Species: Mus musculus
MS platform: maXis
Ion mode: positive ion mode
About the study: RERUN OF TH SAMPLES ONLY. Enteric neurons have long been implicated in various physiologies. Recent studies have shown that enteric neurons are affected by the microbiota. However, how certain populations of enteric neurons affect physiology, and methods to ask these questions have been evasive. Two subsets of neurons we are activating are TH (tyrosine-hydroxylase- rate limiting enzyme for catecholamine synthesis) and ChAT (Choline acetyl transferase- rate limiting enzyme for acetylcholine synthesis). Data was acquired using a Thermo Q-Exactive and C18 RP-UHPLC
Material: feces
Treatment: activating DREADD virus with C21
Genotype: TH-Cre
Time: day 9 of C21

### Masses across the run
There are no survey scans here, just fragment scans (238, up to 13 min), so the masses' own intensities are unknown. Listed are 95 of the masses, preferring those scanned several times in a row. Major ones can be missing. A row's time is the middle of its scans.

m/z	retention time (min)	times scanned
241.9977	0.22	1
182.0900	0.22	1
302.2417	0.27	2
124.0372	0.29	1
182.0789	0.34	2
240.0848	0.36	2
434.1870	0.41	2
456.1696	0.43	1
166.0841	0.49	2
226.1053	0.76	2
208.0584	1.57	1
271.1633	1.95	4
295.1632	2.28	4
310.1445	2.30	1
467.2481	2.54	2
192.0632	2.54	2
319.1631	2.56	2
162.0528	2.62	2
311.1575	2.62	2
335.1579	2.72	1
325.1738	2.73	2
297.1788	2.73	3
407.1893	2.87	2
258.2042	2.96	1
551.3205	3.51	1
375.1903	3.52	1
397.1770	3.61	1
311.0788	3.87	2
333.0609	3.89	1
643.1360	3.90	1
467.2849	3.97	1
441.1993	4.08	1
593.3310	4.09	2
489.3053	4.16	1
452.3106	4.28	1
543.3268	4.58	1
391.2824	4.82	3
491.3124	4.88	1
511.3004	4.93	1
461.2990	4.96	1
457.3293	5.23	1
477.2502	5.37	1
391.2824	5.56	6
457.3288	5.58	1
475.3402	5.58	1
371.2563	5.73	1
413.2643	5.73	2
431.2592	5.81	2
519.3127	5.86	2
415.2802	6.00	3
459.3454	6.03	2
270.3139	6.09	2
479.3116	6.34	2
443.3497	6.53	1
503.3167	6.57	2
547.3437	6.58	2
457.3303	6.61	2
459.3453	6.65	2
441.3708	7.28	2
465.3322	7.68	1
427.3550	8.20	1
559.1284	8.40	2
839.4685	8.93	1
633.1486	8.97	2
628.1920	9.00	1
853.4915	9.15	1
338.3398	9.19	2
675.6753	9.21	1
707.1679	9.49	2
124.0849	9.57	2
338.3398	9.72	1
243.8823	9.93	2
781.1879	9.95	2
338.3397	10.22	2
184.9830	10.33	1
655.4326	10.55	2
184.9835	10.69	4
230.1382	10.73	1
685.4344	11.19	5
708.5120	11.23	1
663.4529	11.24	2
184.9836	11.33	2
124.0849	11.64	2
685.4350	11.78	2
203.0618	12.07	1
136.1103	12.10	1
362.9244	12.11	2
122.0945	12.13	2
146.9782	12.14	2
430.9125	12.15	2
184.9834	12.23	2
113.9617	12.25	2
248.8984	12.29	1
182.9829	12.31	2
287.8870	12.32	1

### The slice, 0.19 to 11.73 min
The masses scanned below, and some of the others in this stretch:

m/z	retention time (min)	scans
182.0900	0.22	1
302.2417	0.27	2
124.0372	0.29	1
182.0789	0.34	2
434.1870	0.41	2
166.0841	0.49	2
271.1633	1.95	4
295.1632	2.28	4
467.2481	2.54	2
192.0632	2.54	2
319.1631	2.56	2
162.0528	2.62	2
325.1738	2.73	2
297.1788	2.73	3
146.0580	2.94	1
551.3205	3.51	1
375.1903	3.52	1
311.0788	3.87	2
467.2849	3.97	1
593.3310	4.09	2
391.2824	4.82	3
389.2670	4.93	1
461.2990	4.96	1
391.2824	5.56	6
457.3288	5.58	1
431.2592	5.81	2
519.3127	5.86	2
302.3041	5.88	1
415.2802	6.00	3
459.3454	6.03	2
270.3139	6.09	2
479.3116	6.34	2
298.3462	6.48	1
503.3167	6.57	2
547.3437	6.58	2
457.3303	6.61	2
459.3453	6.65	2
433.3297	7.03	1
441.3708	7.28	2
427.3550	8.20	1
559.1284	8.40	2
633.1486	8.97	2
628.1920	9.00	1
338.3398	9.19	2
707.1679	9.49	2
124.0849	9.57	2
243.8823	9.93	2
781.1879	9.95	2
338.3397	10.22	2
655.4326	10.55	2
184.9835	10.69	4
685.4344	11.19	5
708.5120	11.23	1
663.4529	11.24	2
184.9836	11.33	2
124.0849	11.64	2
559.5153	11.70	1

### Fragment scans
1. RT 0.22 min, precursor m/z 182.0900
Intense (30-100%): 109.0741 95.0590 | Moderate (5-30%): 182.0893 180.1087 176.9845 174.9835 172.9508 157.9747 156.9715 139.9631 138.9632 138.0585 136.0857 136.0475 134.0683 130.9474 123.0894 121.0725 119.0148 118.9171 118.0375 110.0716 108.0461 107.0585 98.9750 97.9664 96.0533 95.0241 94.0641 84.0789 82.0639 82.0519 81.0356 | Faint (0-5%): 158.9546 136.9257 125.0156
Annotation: Neutral losses: C2H6O to 136.0475, C2H5NO2 to 107.0585. Small ions: 136.0857 C7H10N3+, 95.0590 C5H7N2+, 94.0641 C6H8N+, 82.0639 C5H8N+. No formula scored well. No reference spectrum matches.

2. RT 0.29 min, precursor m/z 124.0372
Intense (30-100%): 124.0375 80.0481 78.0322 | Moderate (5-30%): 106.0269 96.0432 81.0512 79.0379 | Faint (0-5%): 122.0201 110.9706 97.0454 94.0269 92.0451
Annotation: Neutral losses: H2O to 106.0269, CO2 to 80.0481, CH2O2 to 78.0322. Small ions: 96.0432 C5H6NO+, 80.0481 C5H6N+. No formula scored well. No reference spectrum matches.

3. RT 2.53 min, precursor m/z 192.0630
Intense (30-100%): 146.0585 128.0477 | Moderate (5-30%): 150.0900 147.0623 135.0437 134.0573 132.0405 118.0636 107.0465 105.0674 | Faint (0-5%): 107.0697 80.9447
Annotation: Neutral losses: CH2O2 + H2O to 128.0477. Small ions: 128.0477 C9H6N+, 118.0636 C8H8N+. No formula scored well. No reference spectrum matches.

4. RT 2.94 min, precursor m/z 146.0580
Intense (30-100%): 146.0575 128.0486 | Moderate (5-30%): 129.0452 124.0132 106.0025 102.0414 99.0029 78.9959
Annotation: Ion formula probably C9H8NO+.
Annotated peaks: 128.0486 C9H6N+ (loss of H2O); 146.0575 C9H8NO+ precursor

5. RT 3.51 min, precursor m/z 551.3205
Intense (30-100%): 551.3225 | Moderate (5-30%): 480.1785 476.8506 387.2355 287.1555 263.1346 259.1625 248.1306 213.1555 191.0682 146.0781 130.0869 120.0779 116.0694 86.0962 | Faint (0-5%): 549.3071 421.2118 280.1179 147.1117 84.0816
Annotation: Small ions: 147.1117 C6H15N2O2+, 116.0694 C5H10NO2+. No formula scored well. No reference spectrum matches.

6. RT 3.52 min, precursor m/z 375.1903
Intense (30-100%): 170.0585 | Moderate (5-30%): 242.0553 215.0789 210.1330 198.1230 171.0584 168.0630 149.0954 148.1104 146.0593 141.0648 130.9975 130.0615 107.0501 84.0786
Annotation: Small ions: 148.1104 C10H14N+, 141.0648 C6H9N2O2+. No formula scored well. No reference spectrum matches.

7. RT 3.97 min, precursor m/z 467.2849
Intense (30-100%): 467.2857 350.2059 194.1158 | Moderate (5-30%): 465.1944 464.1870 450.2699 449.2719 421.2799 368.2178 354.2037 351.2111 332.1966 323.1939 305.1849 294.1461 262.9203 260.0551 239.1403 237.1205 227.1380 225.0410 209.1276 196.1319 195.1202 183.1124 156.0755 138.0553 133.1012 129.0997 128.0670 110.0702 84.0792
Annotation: Small ions: 110.0702 C5H8N3+, 84.0792 C5H10N+. Often a marker: 110.0702 (histidine immonium), 84.0792 (lysine or pipecolate immonium); isomers are possible. No formula scored well. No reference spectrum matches.

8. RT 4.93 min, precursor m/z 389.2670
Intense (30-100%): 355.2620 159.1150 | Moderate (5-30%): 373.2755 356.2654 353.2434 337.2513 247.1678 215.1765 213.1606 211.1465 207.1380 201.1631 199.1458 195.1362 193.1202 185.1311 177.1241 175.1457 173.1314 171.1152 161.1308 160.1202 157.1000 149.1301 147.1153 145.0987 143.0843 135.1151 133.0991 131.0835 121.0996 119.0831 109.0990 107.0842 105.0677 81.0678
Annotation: Composition C24H37O4+; not identified further. Class: Steroids and steroid derivatives.
Annotated peaks: 107.0842 C8H11+; 121.0996 C9H13+; 131.0835 C10H11+; 133.0991 C10H13+; 135.1151 C10H15+; 143.0843 C11H11+; 145.0987 C11H13+; 147.1153 C11H15+; 149.1301 C11H17+; 157.1000 C12H13+; 159.1150 C12H15+; 161.1308 C12H17+; 171.1152 C13H15+; 173.1314 C13H17+; 175.1457 C13H19+; 185.1311 C14H17+; 193.1202 C12H17O2+ (loss of C12H20O2); 195.1362 C12H19O2+ (loss of C12H18O2); 199.1458 C15H19+ (loss of C9H18O4); 211.1465 C16H19+ (loss of C8H18O4); 213.1606 C16H21+ (loss of C8H16O4); 215.1765 C16H23+ (loss of C8H14O4); 353.2434 C24H33O2+ (loss of 2 H2O)

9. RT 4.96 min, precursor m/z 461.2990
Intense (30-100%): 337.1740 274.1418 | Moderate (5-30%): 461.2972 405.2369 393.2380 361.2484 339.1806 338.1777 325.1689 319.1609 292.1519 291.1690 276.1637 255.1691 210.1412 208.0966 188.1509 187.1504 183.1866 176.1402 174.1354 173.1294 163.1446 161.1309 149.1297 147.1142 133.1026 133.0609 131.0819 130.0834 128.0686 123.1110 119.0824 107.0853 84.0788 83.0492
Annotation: Composition C26H41N2O5+; not identified further. This scan alone may not settle the call.

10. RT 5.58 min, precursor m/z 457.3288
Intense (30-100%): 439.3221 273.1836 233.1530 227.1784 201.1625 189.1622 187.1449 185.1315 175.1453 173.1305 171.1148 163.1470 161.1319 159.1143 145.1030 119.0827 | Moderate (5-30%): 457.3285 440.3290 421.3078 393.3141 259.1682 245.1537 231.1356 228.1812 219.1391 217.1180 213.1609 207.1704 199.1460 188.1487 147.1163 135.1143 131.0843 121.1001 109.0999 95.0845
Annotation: Composition C29H45O4+; not identified further. Another ion of the same compound would help confirm this.

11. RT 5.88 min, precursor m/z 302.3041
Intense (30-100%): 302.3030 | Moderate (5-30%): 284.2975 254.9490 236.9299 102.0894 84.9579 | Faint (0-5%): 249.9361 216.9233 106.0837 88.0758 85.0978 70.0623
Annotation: C18H40NO2+; most likely C18H39NO2 as [M+H]+. No structure assigned.

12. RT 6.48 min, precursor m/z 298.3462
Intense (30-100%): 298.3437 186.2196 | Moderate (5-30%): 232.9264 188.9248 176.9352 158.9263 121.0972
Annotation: Candidate ion formulas, none certain: C20H44N+, score 0.11. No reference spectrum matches.

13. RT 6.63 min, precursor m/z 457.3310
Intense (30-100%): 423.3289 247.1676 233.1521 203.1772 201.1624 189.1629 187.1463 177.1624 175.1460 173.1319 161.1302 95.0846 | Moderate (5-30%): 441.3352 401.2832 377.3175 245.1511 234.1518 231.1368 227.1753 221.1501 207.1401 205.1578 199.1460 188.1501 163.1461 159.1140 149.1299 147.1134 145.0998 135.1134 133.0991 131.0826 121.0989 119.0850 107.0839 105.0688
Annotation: C29H45O4+; most likely C29H44O4 as [M+H]+. No structure assigned.
Annotated peaks: 95.0846 C7H11+; 105.0688 C8H9+; 107.0839 C8H11+; 119.0850 C9H11+; 121.0989 C9H13+; 133.0991 C10H13+; 145.0998 C11H13+; 161.1302 C12H17+; 163.1461 C12H19+; 175.1460 C13H19+; 177.1624 C13H21+; 187.1463 C14H19+; 199.1460 C15H19+; 201.1624 C15H21+; 203.1772 C15H23+; 233.1521 C15H21O2+; 245.1511 C16H21O2+; 247.1676 C16H23O2+; 377.3175 C28H41+ (loss of CH4O4)
Ranked candidates for C29H44O4 [M+H]+: 30-Norhederagenin, C=C1CCC2(C(=O)O)CCC3(C)C(=CCC4C5(C)CCC(O)C(C)(CO)C5CCC43C)C2C1, p=0.18; CC1CCCC2(C(=O)O)CCC3(C)C(=CCC4C5(C)CC(O)C(=O)C(C)(C)C5CCC43C)C12, p=0.04; none of these, p=0.78

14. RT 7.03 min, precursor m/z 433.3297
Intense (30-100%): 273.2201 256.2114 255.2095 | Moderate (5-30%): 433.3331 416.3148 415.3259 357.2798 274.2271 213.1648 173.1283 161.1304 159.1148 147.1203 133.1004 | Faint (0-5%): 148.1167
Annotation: Small ions: 161.1304 C12H17+, 159.1148 C12H15+, 133.1004 C10H13+. No formula scored well. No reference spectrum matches.

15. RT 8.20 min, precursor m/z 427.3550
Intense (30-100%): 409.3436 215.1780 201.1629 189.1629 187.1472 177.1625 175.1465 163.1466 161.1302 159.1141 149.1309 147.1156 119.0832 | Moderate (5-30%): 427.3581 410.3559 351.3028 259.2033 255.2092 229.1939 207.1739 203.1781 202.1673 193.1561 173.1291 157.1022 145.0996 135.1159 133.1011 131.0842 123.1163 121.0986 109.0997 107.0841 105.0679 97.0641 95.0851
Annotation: Composition C29H47O2+; not identified further.
Annotated peaks: 95.0851 C7H11+; 97.0641 C6H9O+; 105.0679 C8H9+; 107.0841 C8H11+; 109.0997 C8H13+; 123.1163 C9H15+; 131.0842 C10H11+; 135.1159 C10H15+; 145.0996 C11H13+; 147.1156 C11H15+; 149.1309 C11H17+; 161.1302 C12H17+; 163.1466 C12H19+; 175.1465 C13H19+; 177.1625 C13H21+; 193.1561 C13H21O+; 203.1781 C15H23+; 215.1780 C16H23+; 259.2033 C18H27O+ (loss of C11H20O); 409.3436 C29H45O+ (loss of H2O)

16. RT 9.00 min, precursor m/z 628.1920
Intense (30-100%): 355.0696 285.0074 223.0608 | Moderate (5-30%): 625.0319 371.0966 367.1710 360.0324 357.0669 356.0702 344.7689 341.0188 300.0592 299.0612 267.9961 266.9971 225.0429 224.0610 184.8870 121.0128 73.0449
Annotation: Reads as siloxane background ion.

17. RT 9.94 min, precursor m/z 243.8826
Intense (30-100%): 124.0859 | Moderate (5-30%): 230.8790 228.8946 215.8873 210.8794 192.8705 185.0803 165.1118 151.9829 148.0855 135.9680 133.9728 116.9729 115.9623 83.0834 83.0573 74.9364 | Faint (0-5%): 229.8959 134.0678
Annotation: No formula scored well. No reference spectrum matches.

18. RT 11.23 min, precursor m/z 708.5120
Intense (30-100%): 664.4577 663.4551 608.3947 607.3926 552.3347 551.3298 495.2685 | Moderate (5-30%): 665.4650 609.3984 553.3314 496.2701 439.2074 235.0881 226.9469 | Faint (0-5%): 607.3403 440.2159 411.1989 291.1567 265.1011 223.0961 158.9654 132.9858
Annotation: Candidate ion formulas, none certain: C37H75NO9P+, score 0.32. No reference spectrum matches.

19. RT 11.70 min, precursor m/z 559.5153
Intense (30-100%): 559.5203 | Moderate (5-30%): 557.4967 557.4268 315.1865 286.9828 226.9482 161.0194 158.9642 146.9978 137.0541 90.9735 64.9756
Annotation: Reads as inorganic or metal-containing ion. This scan alone may not settle the call.

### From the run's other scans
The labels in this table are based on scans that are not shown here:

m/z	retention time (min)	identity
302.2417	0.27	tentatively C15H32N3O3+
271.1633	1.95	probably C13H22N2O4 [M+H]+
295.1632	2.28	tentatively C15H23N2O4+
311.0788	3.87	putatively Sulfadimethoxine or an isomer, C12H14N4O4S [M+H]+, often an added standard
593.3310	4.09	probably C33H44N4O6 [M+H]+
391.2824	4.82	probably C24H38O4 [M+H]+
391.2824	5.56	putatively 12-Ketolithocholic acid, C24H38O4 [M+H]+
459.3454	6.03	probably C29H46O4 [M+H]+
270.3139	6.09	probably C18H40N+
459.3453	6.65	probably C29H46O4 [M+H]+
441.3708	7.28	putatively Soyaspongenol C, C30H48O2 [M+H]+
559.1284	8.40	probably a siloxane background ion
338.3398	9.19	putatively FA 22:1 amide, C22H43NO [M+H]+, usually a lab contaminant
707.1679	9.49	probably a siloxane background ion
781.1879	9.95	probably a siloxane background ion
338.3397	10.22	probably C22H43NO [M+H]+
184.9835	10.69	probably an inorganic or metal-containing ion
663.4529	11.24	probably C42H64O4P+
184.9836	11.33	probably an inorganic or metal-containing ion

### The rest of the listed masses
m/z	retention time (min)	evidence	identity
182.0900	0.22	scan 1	not assigned
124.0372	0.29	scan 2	not assigned
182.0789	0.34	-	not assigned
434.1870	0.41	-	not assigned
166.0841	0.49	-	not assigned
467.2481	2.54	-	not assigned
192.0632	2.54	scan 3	not assigned
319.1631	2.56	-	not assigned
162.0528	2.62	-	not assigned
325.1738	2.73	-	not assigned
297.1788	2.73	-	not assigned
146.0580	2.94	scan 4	tentatively C9H8NO+
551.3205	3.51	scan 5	not assigned
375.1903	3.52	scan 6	not assigned
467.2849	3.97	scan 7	not assigned
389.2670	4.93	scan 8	C24H37O4+
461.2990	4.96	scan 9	probably C26H41N2O5+
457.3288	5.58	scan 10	probably C29H45O4+
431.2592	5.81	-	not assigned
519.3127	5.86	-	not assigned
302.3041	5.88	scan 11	probably C18H39NO2 [M+H]+
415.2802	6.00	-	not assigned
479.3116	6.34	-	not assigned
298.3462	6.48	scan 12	not assigned
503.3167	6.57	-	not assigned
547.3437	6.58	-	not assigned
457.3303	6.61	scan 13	probably C29H44O4 [M+H]+
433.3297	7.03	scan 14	not assigned
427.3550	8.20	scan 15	C29H47O2+
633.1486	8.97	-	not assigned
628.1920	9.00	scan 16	probably a siloxane background ion
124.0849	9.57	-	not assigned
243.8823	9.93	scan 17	not assigned
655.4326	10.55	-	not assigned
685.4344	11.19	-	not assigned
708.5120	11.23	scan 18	not assigned
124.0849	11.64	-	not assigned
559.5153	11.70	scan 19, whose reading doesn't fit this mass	not assigned